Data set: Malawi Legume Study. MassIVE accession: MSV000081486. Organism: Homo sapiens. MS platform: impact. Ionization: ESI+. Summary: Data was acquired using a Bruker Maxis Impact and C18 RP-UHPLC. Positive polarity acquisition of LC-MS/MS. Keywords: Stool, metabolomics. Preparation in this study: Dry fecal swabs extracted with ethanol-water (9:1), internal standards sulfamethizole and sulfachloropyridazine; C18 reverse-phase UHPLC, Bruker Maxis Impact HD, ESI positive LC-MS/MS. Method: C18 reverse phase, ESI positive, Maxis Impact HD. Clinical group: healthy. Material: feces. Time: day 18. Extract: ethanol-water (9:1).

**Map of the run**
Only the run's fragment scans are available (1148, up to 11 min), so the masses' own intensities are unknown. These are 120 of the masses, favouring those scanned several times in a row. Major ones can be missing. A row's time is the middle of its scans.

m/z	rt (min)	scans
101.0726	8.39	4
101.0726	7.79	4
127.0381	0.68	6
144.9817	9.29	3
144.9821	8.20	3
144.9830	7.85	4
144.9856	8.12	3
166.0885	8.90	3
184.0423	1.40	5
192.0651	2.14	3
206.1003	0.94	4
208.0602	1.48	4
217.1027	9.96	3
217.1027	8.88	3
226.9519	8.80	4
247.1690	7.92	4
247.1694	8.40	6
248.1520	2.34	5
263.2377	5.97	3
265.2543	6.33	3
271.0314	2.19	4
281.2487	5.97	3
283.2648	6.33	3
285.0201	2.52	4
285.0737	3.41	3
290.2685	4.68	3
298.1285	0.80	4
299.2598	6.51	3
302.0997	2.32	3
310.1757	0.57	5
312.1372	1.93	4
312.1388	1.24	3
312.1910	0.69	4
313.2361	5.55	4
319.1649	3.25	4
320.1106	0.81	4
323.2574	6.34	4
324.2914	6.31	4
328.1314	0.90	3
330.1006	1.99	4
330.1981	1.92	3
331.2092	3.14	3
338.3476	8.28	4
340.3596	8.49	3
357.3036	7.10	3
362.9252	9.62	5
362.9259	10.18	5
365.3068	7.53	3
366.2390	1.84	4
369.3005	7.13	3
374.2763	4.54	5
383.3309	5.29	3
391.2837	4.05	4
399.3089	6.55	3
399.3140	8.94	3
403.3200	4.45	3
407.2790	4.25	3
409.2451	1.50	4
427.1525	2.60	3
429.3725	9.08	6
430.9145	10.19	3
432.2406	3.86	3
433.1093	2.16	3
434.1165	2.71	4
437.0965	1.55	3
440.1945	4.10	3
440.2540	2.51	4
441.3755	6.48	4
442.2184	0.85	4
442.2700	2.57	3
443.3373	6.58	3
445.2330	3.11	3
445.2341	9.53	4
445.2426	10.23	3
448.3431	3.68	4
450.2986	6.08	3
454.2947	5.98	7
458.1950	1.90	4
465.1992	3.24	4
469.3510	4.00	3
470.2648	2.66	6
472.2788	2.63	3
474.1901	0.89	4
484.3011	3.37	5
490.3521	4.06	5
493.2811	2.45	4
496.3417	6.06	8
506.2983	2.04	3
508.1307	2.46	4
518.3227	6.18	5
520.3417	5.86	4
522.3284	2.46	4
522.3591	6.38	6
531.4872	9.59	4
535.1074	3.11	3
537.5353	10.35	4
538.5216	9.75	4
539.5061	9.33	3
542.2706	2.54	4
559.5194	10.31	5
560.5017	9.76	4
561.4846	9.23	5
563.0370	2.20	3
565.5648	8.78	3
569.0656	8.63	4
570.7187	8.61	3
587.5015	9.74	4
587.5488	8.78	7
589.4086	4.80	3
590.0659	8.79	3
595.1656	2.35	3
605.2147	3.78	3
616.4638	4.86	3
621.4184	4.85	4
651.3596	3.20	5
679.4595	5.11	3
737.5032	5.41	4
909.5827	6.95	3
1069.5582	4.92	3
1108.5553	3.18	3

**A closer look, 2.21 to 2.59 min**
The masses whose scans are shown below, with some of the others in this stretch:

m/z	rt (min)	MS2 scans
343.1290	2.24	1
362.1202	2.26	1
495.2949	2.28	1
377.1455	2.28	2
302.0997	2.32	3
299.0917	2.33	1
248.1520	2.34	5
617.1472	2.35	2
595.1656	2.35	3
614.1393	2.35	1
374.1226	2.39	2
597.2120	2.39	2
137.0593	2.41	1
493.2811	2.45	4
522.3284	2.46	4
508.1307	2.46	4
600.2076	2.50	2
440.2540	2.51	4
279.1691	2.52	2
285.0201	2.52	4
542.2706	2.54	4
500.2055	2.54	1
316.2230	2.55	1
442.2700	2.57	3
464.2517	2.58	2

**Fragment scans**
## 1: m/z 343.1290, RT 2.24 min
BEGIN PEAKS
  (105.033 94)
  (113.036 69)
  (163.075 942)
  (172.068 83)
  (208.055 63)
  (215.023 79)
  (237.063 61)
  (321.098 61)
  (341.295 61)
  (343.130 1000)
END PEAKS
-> Best ion formula, uncertain: C18H19N2O5+.
Peak assignments: 105.033: C7H5O+; 113.036: C4H5N2O2+; 163.075: C10H11O2+ (loss of C8H8N2O3); 343.130: precursor

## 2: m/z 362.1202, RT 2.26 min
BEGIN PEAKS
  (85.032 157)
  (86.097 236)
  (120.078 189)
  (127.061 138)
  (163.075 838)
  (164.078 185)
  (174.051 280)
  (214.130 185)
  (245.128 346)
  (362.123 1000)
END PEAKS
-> Low-mass fragments fit 86.097 C5H12N+. Possible markers: 86.097 (leucine or isoleucine immonium).

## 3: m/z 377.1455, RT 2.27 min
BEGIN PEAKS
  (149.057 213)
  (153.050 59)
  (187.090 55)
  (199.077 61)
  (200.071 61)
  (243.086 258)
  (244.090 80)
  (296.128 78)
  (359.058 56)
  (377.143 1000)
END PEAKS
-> Tentatively Riboflavin, Cc1cc2nc3c(=O)[nH]c(=O)nc-3n(CC(O)C(O)C(O)CO)c2cc1C (C17H20N4O6, [M+H]+). Likely class: Pteridines and derivatives.
Peak assignments: 149.057: C4H9N2O4+; 153.050: C3H9N2O5+; 200.071: C12H10NO2+ (loss of C5H11N3O4); 377.143: precursor
Ranked candidates for C17H20N4O6 [M+H]+: 56% Riboflavin, Cc1cc2nc3c(=O)[nH]c(=O)nc-3n(CC(O)C(O)C(O)CO)c2cc1C; 8% Cc1ccc2c(nc3c(=O)[nH]c(=O)nc-3n2CC(O)C(O)C(O)CO)c1C; 36% other

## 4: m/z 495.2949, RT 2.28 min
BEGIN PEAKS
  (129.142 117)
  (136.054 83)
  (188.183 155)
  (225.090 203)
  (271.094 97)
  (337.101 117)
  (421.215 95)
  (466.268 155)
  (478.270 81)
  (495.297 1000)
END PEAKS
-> C28H39N4O4+; most likely C28H38N4O4 as [M+H]+. No structure assigned. A better scan would help confirm this.
Peak assignments: 225.090: C15H13O2+; 421.215: C25H29N2O4+ (loss of C3H10N2); 466.268: C27H36N3O4+ (loss of CH3N); 478.270: C28H36N3O4+ (loss of NH3); 495.297: precursor
Ranked candidates for C28H38N4O4 [M+H]+: 23% O=C1CC(c2ccc(O)cc2)NCCCNCCCCN(C(=O)C=Cc2ccc(O)cc2)CCCN1; 77% other

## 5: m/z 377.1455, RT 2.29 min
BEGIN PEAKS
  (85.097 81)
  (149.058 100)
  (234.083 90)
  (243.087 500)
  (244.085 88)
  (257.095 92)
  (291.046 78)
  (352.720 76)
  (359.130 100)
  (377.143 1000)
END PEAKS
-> Tentatively Riboflavin, Cc1cc2nc3c(=O)[nH]c(=O)nc-3n(CC(O)C(O)C(O)CO)c2cc1C (C17H20N4O6, [M+H]+).
Peak assignments: 244.085: C16H10N3+; 377.143: precursor
Ranked candidates for C17H20N4O6 [M+H]+: 56% Riboflavin, Cc1cc2nc3c(=O)[nH]c(=O)nc-3n(CC(O)C(O)C(O)CO)c2cc1C; 10% Cc1ccc2c(nc3c(=O)[nH]c(=O)nc-3n2CC(O)C(O)C(O)CO)c1C; 3% Cc1cc2nc3[nH]c(=O)n(CC(O)C(O)C(O)CO)c(=O)c3nc2cc1C; 31% other

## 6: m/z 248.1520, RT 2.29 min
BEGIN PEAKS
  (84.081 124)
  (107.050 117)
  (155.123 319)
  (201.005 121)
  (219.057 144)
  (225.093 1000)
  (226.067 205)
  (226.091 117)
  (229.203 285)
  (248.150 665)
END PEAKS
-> Low-mass fragments fit 84.081 C5H10N+.

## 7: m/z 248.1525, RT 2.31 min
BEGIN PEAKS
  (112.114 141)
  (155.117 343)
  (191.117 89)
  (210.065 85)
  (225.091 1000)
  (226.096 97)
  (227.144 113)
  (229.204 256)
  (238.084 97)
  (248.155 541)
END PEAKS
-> Unknown.

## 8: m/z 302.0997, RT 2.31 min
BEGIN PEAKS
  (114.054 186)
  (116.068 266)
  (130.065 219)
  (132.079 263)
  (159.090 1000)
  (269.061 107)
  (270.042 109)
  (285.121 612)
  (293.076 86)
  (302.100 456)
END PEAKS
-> Low-mass fragments fit 130.065 C9H8N+. Possible markers: 130.065 (indole methylene).

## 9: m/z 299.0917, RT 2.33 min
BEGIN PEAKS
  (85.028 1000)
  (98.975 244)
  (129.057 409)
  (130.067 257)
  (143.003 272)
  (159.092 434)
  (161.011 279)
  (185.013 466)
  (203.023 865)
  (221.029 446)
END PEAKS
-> Low-mass fragments fit 159.092 C10H11N2+. Possible markers: 159.092 (tryptophan immonium).

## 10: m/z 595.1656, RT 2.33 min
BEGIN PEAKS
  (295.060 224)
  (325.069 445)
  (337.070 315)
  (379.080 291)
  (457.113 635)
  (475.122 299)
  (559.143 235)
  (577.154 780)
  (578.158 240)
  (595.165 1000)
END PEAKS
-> [M+H]+, C27H30O15, O=c1cc(-c2ccc(O)cc2)oc2c(C3OC(CO)C(O)C(O)C3O)c(O)c(C3OC(CO)C(O)C(O)C3O)c(O)c12, Vicenin 2 [level 2] Isomers are not excluded.
Peak assignments: 295.060: C17H11O5+; 325.069: C18H13O6+; 337.070: C19H13O6+; 457.113: C23H21O10+ (loss of C4H10O5); 475.122: C23H23O11+ (loss of C4H8O4); 559.143: C27H27O13+ (loss of 2 H2O); 577.154: C27H29O14+ (loss of H2O); 595.165: precursor

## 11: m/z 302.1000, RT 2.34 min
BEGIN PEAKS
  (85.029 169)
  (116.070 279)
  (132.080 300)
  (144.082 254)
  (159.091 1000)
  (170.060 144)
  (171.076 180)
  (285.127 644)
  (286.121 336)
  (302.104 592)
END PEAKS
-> Low-mass fragments fit 159.091 C10H11N2+, 144.082 C10H10N+, 116.070 C5H10NO2+, 85.029 C4H5O2+. Possible markers: 159.091 (tryptophan immonium).

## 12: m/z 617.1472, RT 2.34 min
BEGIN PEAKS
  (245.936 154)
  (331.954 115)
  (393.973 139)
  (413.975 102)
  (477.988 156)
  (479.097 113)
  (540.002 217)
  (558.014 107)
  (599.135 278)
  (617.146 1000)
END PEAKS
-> Appears at about the same time as scan 10, and together they fit one molecule, C27H30O15, as [M+H]+ there and [M+Na]+ here. That would make the ion C27H30NaO15+.

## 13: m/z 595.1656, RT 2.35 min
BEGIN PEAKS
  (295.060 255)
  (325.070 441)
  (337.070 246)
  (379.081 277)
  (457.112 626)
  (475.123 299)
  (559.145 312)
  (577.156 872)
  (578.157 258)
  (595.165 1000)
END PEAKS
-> Putatively Vicenin 2 (C27H30O15, [M+H]+): O=c1cc(-c2ccc(O)cc2)oc2c(C3OC(CO)C(O)C(O)C3O)c(O)c(C3OC(CO)C(O)C(O)C3O)c(O)c12 Stereochemistry is not determined. (Phenylpropanoids and polyketides / Flavonoids).
Peak assignments: 295.060: C17H11O5+; 325.070: C18H13O6+; 337.070: C19H13O6+; 457.112: C23H21O10+ (loss of C4H10O5); 475.123: C23H23O11+ (loss of C4H8O4); 559.145: C27H27O13+ (loss of 2 H2O); 577.156: C27H29O14+ (loss of H2O); 595.165: precursor

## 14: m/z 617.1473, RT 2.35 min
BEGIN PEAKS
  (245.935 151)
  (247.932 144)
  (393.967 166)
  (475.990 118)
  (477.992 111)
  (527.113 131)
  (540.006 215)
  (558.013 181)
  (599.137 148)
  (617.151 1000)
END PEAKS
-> Elutes with scan 10, and the two masses fit one molecule, C27H30O15, as [M+H]+ there and [M+Na]+ here. That would make the ion C27H30NaO15+.

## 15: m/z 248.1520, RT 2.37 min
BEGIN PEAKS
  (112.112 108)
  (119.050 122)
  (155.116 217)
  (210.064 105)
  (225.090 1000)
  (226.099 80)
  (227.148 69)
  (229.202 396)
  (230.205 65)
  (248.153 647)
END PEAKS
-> Low-mass fragments fit 112.112 C7H14N+.

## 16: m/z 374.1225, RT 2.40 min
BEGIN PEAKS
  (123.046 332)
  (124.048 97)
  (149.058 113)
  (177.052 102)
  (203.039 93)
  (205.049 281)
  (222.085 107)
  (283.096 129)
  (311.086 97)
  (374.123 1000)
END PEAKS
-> Unassigned.

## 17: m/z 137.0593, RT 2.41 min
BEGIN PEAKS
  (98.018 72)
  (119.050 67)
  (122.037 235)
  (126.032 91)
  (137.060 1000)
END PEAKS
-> C8H9O2+; most likely C8H8O2 as [M+H]+. No structure assigned.
Peak assignments: 119.050: C8H7O+ (loss of H2O); 137.060: precursor
Ranked candidates for C8H8O2 [M+H]+: 12% 5-methyl-2H-furo[2,3-c]pyran, CC1=CC2=CCOC2=CO1; 7% 4,5-dimethyl-7-oxabicyclo[4.1.0]hepta-1(6),2,4-trien-3-ol, Cc1c(O)cc2c(c1C)O2; 5% 3-methyl-2H-furo[2,3-c]pyran, CC1=C2C=COC=C2OC1; 76% other

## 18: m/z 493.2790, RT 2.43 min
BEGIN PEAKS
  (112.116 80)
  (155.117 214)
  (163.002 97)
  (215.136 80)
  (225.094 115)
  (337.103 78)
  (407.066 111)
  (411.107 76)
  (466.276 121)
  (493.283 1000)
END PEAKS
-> Ion formula C28H37N4O4+; adduct and structure open. A better scan would help confirm this.

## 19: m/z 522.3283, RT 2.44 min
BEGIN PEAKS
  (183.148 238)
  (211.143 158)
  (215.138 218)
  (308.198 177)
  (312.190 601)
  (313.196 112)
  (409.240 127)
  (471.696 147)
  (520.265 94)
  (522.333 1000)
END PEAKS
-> C26H44N5O6+; most likely C26H43N5O6 as [M+H]+. No structure assigned. A better scan would help confirm this.
Peak assignments: 183.148: C10H19N2O+; 211.143: C11H19N2O2+; 522.333: precursor
Ranked candidates for C26H43N5O6 [M+H]+: 8% CCC(C)C(N)C(=O)N1CCCC1C(=O)N1CCCC1C(=O)N1CCCC1C(=O)NC(C(=O)O)C(C)C (in silico); 7% CC(C)CC(N)C(=O)N1CCCC1C(=O)N1CCCC1C(=O)N1CCCC1C(=O)NC(C(=O)O)C(C)C (in silico); 85% other

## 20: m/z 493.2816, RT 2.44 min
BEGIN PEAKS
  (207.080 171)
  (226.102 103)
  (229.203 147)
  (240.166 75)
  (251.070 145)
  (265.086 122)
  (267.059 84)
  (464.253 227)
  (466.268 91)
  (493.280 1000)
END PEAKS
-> Tentatively O=C1C2c3cc(ccc3OC2c2ccc(O)cc2)C2CC(O)=NCCCN1CCCCNCCCN2 or a related isomer (C28H36N4O4, [M+H]+). A better scan would help confirm this.
Peak assignments: 207.080: C15H11O+; 229.203: C11H25N4O+; 251.070: C16H11O3+; 265.086: C17H13O3+; 464.253: C27H34N3O4+ (loss of CH3N); 466.268: C27H36N3O4+ (loss of HCN); 493.280: precursor
Ranked candidates for C28H36N4O4 [M+H]+: 34% O=C1C2c3cc(ccc3OC2c2ccc(O)cc2)C2CC(O)=NCCCN1CCCCNCCCN2; 10% O=C1CC2NCCCNCCCCN(CCCN1)C(=O)C1c3c(cccc32)OC1c1ccc(O)cc1; 5% O=C1CC2NCCCNCCCCN(CCCN1)C(=O)C=Cc1ccc(O)c(c1)Oc1ccc2cc1; 51% other

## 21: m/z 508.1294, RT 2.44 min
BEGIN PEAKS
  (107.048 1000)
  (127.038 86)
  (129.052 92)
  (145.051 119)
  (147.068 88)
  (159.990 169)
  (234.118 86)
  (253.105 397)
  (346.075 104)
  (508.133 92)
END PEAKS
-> Formula candidates: C27H21F3N3O2S+ 0.45.

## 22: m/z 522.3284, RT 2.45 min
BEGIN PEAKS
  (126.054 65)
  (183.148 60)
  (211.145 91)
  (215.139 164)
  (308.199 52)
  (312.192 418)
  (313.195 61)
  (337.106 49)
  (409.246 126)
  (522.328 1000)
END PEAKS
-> C26H44N5O6+; most likely C26H43N5O6 as [M+H]+. No structure assigned. Likely class: Polypeptides.
Peak assignments: 126.054: C6H8NO2+; 183.148: C10H19N2O+; 211.145: C11H19N2O2+; 215.139: C10H19N2O3+; 312.192: C15H26N3O4+; 522.328: precursor
Ranked candidates for C26H43N5O6 [M+H]+: 8% CCC(C)C(N)C(=O)N1CCCC1C(=O)N1CCCC1C(=O)N1CCCC1C(=O)NC(C(=O)O)C(C)C (in silico); 8% CC(C)CC(N)C(=O)N1CCCC1C(=O)N1CCCC1C(=O)N1CCCC1C(=O)NC(C(=O)O)C(C)C (in silico); 84% other

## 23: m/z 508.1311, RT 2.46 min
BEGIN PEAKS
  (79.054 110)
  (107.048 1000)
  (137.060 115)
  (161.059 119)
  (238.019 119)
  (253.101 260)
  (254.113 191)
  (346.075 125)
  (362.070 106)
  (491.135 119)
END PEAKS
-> Low-mass fragments fit 79.054 C6H7+.

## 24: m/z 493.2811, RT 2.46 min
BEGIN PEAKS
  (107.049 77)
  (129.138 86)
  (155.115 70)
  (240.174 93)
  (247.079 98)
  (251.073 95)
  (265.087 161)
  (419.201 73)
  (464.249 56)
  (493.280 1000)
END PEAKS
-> Tentatively O=C1C2c3cc(ccc3OC2c2ccc(O)cc2)C2CC(O)=NCCCN1CCCCNCCCN2 or a related isomer (C28H36N4O4, [M+H]+). A better scan would help confirm this.
Peak assignments: 107.049: C7H7O+; 129.138: C7H17N2+; 240.174: C17H22N+; 265.087: C17H13O3+; 493.280: precursor
Ranked candidates for C28H36N4O4 [M+H]+: 34% O=C1C2c3cc(ccc3OC2c2ccc(O)cc2)C2CC(O)=NCCCN1CCCCNCCCN2; 10% O=C1CC2NCCCNCCCCN(CCCN1)C(=O)C1c3c(cccc32)OC1c1ccc(O)cc1; 5% O=C1CC2NCCCNCCCCN(CCCN1)C(=O)C=Cc1ccc(O)c(c1)Oc1ccc2cc1; 51% other

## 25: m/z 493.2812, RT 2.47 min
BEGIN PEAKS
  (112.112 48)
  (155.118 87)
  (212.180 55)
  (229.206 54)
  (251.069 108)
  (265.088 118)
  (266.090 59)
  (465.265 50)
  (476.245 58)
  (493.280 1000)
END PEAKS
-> Ion formula C28H37N4O4+; adduct and structure open. A better scan would help confirm this.

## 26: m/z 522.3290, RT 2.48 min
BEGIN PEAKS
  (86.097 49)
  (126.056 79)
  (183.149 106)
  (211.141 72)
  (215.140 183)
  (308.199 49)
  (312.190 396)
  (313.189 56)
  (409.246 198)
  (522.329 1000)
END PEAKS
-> C26H44N5O6+; most likely C26H43N5O6 as [M+H]+. No structure assigned. Likely class: Polypeptides.
Peak assignments: 86.097: C5H12N+; 126.056: C6H8NO2+; 183.149: C10H19N2O+; 211.141: C6H19N4O4+; 215.140: C10H19N2O3+; 522.329: precursor
Ranked candidates for C26H43N5O6 [M+H]+: 8% CCC(C)C(N)C(=O)N1CCCC1C(=O)N1CCCC1C(=O)N1CCCC1C(=O)NC(C(=O)O)C(C)C (in silico); 8% CC(C)CC(N)C(=O)N1CCCC1C(=O)N1CCCC1C(=O)N1CCCC1C(=O)NC(C(=O)O)C(C)C (in silico); 84% other

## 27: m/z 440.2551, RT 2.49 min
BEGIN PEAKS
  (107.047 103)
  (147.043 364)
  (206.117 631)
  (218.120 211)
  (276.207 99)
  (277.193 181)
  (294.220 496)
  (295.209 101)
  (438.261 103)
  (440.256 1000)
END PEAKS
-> C25H34N3O4+; most likely C25H33N3O4 as [M+H]+. No structure assigned.
Peak assignments: 206.117: C12H16NO2+; 276.207: C16H26N3O+ (loss of C9H8O3); 277.193: C16H25N2O2+ (loss of C9H9NO2); 440.256: precursor
Ranked candidates for C25H33N3O4 [M+H]+: 22% O=C(C=Cc1ccc(O)cc1)NCCCCNCCCNC(=O)CCc1ccc(O)cc1 (in silico); 78% other

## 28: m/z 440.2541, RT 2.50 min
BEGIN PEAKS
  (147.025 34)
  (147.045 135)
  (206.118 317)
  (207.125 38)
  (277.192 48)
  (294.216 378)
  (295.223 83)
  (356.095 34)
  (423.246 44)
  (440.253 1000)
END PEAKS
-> C25H34N3O4+; most likely C25H33N3O4 as [M+H]+. No structure assigned.
Peak assignments: 147.045: C9H7O2+; 206.118: C12H16NO2+; 277.192: C16H25N2O2+ (loss of C9H9NO2); 294.216: C16H28N3O2+ (loss of C9H6O2); 440.253: precursor
Ranked candidates for C25H33N3O4 [M+H]+: 17% O=C(C=Cc1ccc(O)cc1)NCCCCNCCCNC(=O)CCc1ccc(O)cc1 (in silico); 4% NCCCCN(CCCNC(=O)CCc1ccc(O)cc1)C(=O)C=Cc1ccc(O)cc1 (in silico); 79% other

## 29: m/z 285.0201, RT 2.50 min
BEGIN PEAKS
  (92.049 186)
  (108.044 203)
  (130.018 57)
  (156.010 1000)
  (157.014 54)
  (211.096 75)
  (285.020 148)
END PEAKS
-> Tentatively Sulfachloropyridazine, Nc1ccc(S(=O)(=O)Nc2ccc(Cl)nn2)cc1 (C10H9ClN4O2S, [M+H]+). Likely class: Benzene and substituted derivatives. A better scan would help confirm this.
Peak assignments: 92.049: C6H6N+ (loss of C4H4ClN3O2S); 108.044: C6H6NO+ (loss of C4H4ClN3OS); 285.020: precursor
Ranked candidates for C10H9ClN4O2S [M+H]+: 52% Sulfachloropyridazine, Nc1ccc(S(=O)(=O)Nc2ccc(Cl)nn2)cc1; 32% Sulfaclozine, Nc1ccc(S(=O)(=O)Nc2cncc(Cl)n2)cc1; 5% sulfachlorpyrazine, Nc1ccc(S(=O)(=O)Nc2cnc(Cl)cn2)cc1; 11% other

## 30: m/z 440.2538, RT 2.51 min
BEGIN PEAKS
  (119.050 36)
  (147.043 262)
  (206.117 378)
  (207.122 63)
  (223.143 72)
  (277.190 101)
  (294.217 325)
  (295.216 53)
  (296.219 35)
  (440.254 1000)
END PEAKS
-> Level 3: related to the [M+H]+ ion of Dicoumaroyl Spermidine, O=C(C=Cc1ccc(O)cc1)NCCCCNCCCNC(=O)C=Cc1ccc(O)cc1, with +H2 (+2.0157 Da). That gives C25H33N3O4 ([M+H]+). The link is tentative.
Peak assignments: 119.050: C8H7O+; 147.043: C9H7O2+; 206.117: C12H16NO2+; 223.143: C12H19N2O2+; 277.190: C16H25N2O2+ (loss of C9H9NO2); 294.217: C16H28N3O2+ (loss of C9H6O2); 295.216: C20H27N2+ (loss of C5H7NO4); 440.254: precursor

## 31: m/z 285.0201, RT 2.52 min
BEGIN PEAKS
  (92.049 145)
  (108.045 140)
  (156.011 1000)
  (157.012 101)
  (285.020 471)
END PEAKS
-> Tentatively Sulfachloropyridazine, Nc1ccc(S(=O)(=O)Nc2ccc(Cl)nn2)cc1 (C10H9ClN4O2S, [M+H]+). A better scan would help confirm this.
Peak assignments: 92.049: C6H6N+ (loss of C4H4ClN3O2S); 108.045: C6H6NO+ (loss of C4H4ClN3OS); 156.011: C6H6NO2S+ (loss of C4H4ClN3); 285.020: precursor
Ranked candidates for C10H9ClN4O2S [M+H]+: 52% Sulfachloropyridazine, Nc1ccc(S(=O)(=O)Nc2ccc(Cl)nn2)cc1; 30% Sulfaclozine, Nc1ccc(S(=O)(=O)Nc2cncc(Cl)n2)cc1; 3% sulfachlorpyrazine, Nc1ccc(S(=O)(=O)Nc2cnc(Cl)cn2)cc1; 15% other

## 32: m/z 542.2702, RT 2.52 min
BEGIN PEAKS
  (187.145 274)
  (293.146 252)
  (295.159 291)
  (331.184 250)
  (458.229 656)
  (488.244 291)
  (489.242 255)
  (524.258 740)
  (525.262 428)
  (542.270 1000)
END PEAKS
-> Losses from the precursor: H2O to 524.258.

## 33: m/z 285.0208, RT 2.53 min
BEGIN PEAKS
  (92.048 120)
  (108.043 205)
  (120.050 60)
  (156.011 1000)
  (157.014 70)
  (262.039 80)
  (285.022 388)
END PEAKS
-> Tentatively Sulfachloropyridazine, Nc1ccc(S(=O)(=O)Nc2ccc(Cl)nn2)cc1 (C10H9ClN4O2S, [M+H]+). Likely class: Benzene and substituted derivatives. A better scan would help confirm this.
Peak assignments: 92.048: C6H6N+ (loss of C4H4ClN3O2S); 156.011: C6H6NO2S+ (loss of C4H4ClN3); 285.022: precursor
Ranked candidates for C10H9ClN4O2S [M+H]+: 52% Sulfachloropyridazine, Nc1ccc(S(=O)(=O)Nc2ccc(Cl)nn2)cc1; 33% Sulfaclozine, Nc1ccc(S(=O)(=O)Nc2cncc(Cl)n2)cc1; 4% sulfachlorpyrazine, Nc1ccc(S(=O)(=O)Nc2cnc(Cl)cn2)cc1; 11% other

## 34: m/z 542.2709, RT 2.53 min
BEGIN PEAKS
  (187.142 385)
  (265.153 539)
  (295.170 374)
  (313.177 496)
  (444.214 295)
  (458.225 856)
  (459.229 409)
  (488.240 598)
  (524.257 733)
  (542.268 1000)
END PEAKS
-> C27H34F2N7O3+ fits the precursor's mass; [M+H]+ of C27H33F2N7O3. Structure not assigned.
Peak assignments: 458.225: C25H30F2N3O3+ (loss of C2H4N4); 488.240: C27H28F2N7+ (loss of 3 H2O); 524.257: C27H32F2N7O2+ (loss of H2O); 542.268: precursor

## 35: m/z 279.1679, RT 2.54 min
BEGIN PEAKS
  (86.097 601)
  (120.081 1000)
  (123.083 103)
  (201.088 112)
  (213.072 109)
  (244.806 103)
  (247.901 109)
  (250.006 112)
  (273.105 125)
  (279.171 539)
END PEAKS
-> Tentatively Phenylalanylisoleucine, CCC(C)C(NC(=O)C(N)Cc1ccccc1)C(=O)O or a related isomer (C15H22N2O3, [M+H]+). Likely class: Carboxylic acids and derivatives. A better scan would help confirm this.
Peak assignments: 86.097: C5H12N+ (loss of C10H11NO3); 120.081: C8H10N+ (loss of C7H13NO3); 279.171: precursor

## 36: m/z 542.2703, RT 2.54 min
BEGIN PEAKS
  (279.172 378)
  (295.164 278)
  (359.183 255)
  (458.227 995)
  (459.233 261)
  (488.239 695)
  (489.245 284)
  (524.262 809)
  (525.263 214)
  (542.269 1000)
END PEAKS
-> Losses from the precursor: H2O to 524.262, 3 H2O to 488.239. Formula candidates: C28H41NNaO8+ 0.71; C21H46NNaO11P+ 0.23. If right, neutral C28H41NO8, [M+Na]+. If C28H41NNaO8+: fragments: 524.262 C28H39NNaO7+, 279.172 C18H24NaO+.

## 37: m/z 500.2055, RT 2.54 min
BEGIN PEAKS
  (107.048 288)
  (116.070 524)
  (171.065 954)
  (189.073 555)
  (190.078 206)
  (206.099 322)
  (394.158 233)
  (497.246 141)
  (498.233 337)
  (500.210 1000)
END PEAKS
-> Low-mass fragments fit 116.070 C5H10NO2+.

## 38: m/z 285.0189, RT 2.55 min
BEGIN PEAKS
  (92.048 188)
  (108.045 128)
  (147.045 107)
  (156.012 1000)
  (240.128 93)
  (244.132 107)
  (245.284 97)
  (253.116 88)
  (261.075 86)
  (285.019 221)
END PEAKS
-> Tentatively Sulfachloropyridazine, Nc1ccc(S(=O)(=O)Nc2ccc(Cl)nn2)cc1 (C10H9ClN4O2S, [M+H]+). Likely class: Benzene and substituted derivatives.
Peak assignments: 108.045: C6H6NO+ (loss of C4H4ClN3OS); 156.012: C6H6NO2S+ (loss of C4H4ClN3); 285.019: precursor
Ranked candidates for C10H9ClN4O2S [M+H]+: 56% Sulfachloropyridazine, Nc1ccc(S(=O)(=O)Nc2ccc(Cl)nn2)cc1; 25% Sulfaclozine, Nc1ccc(S(=O)(=O)Nc2cncc(Cl)n2)cc1; 19% other

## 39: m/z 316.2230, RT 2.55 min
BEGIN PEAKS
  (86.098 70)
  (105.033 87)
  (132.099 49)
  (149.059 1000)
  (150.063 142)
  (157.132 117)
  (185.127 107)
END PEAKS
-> C15H30N3O4+; most likely C15H29N3O4 as [M+H]+. No structure assigned. A better scan would help confirm this.
Peak assignments: 105.033: C7H5O+; 149.059: C9H9O2+; 185.127: C9H17N2O2+ (loss of C6H13NO2)
Ranked candidates for C15H29N3O4 [M+H]+: 10% Ala-Leu-Leu, CC(C)CC(NC(=O)C(CC(C)C)NC(=O)C(C)N)C(=O)O; 4% Ala-Leu-Ile, CCC(C)C(NC(=O)C(CC(C)C)NC(=O)C(C)N)C(=O)O; 3% Ala-Ile-Ile, CCC(C)C(NC(=O)C(NC(=O)C(C)N)C(C)CC)C(=O)O; 3% Ala-Ile-Leu, CCC(C)C(NC(=O)C(C)N)C(=O)NC(CC(C)C)C(=O)O; 80% other

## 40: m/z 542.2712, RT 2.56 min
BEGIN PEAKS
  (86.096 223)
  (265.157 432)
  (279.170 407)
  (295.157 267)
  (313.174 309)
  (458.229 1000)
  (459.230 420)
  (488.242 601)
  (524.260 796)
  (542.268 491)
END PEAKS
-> Losses from the precursor: H2O to 524.260, 3 H2O to 488.242. Low-mass fragments fit 86.096 C5H12N+. Possible markers: 86.096 (leucine or isoleucine immonium).

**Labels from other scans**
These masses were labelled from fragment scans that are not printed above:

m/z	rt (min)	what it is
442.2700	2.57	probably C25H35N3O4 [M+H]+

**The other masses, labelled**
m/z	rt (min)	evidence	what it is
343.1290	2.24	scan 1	tentatively C18H19N2O5+
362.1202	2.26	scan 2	unlabelled
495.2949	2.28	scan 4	probably C28H38N4O4 [M+H]+
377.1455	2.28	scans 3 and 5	tentatively Riboflavin, C17H20N4O6 [M+H]+
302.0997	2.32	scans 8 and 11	unlabelled
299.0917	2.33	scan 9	unlabelled
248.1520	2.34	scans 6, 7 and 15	unlabelled
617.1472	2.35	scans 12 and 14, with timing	probably [M+Na]+ of the molecule that gives 595.1656 (putatively Vicenin 2)
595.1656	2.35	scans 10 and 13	putatively Vicenin 2, C27H30O15 [M+H]+
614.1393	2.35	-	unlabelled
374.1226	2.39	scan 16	unlabelled
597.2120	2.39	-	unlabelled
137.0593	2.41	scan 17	probably C8H8O2 [M+H]+
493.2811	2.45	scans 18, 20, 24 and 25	tentatively O=C1C2c3cc(ccc3OC2c2ccc(O)cc2)C2CC(O)=NCCCN1CCCCNCCCN2 or an isomer, C28H36N4O4 [M+H]+
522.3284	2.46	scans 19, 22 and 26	probably C26H43N5O6 [M+H]+
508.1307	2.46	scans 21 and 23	unlabelled
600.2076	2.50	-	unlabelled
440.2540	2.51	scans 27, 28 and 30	probably C25H33N3O4 [M+H]+
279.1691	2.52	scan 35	tentatively Phenylalanylisoleucine or an isomer, C15H22N2O3 [M+H]+
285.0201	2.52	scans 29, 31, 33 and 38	tentatively Sulfachloropyridazine, C10H9ClN4O2S [M+H]+, often an added standard
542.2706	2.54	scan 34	probably C27H33F2N7O3 [M+H]+
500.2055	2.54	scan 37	unlabelled
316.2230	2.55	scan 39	probably C15H29N3O4 [M+H]+
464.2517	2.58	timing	probably [M+Na]+ of the molecule that gives 442.2700 (C25H35N3O4)

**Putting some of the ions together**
- At 2.35 min, 2 masses probably come from one molecule, putatively Vicenin 2 (C27H30O15): 595.1656 [M+H]+ and 617.1472 [M+Na]+.
- At 2.57 min, 2 masses probably come from one molecule, C25H35N3O4: 442.2700 [M+H]+ and 464.2517 [M+Na]+.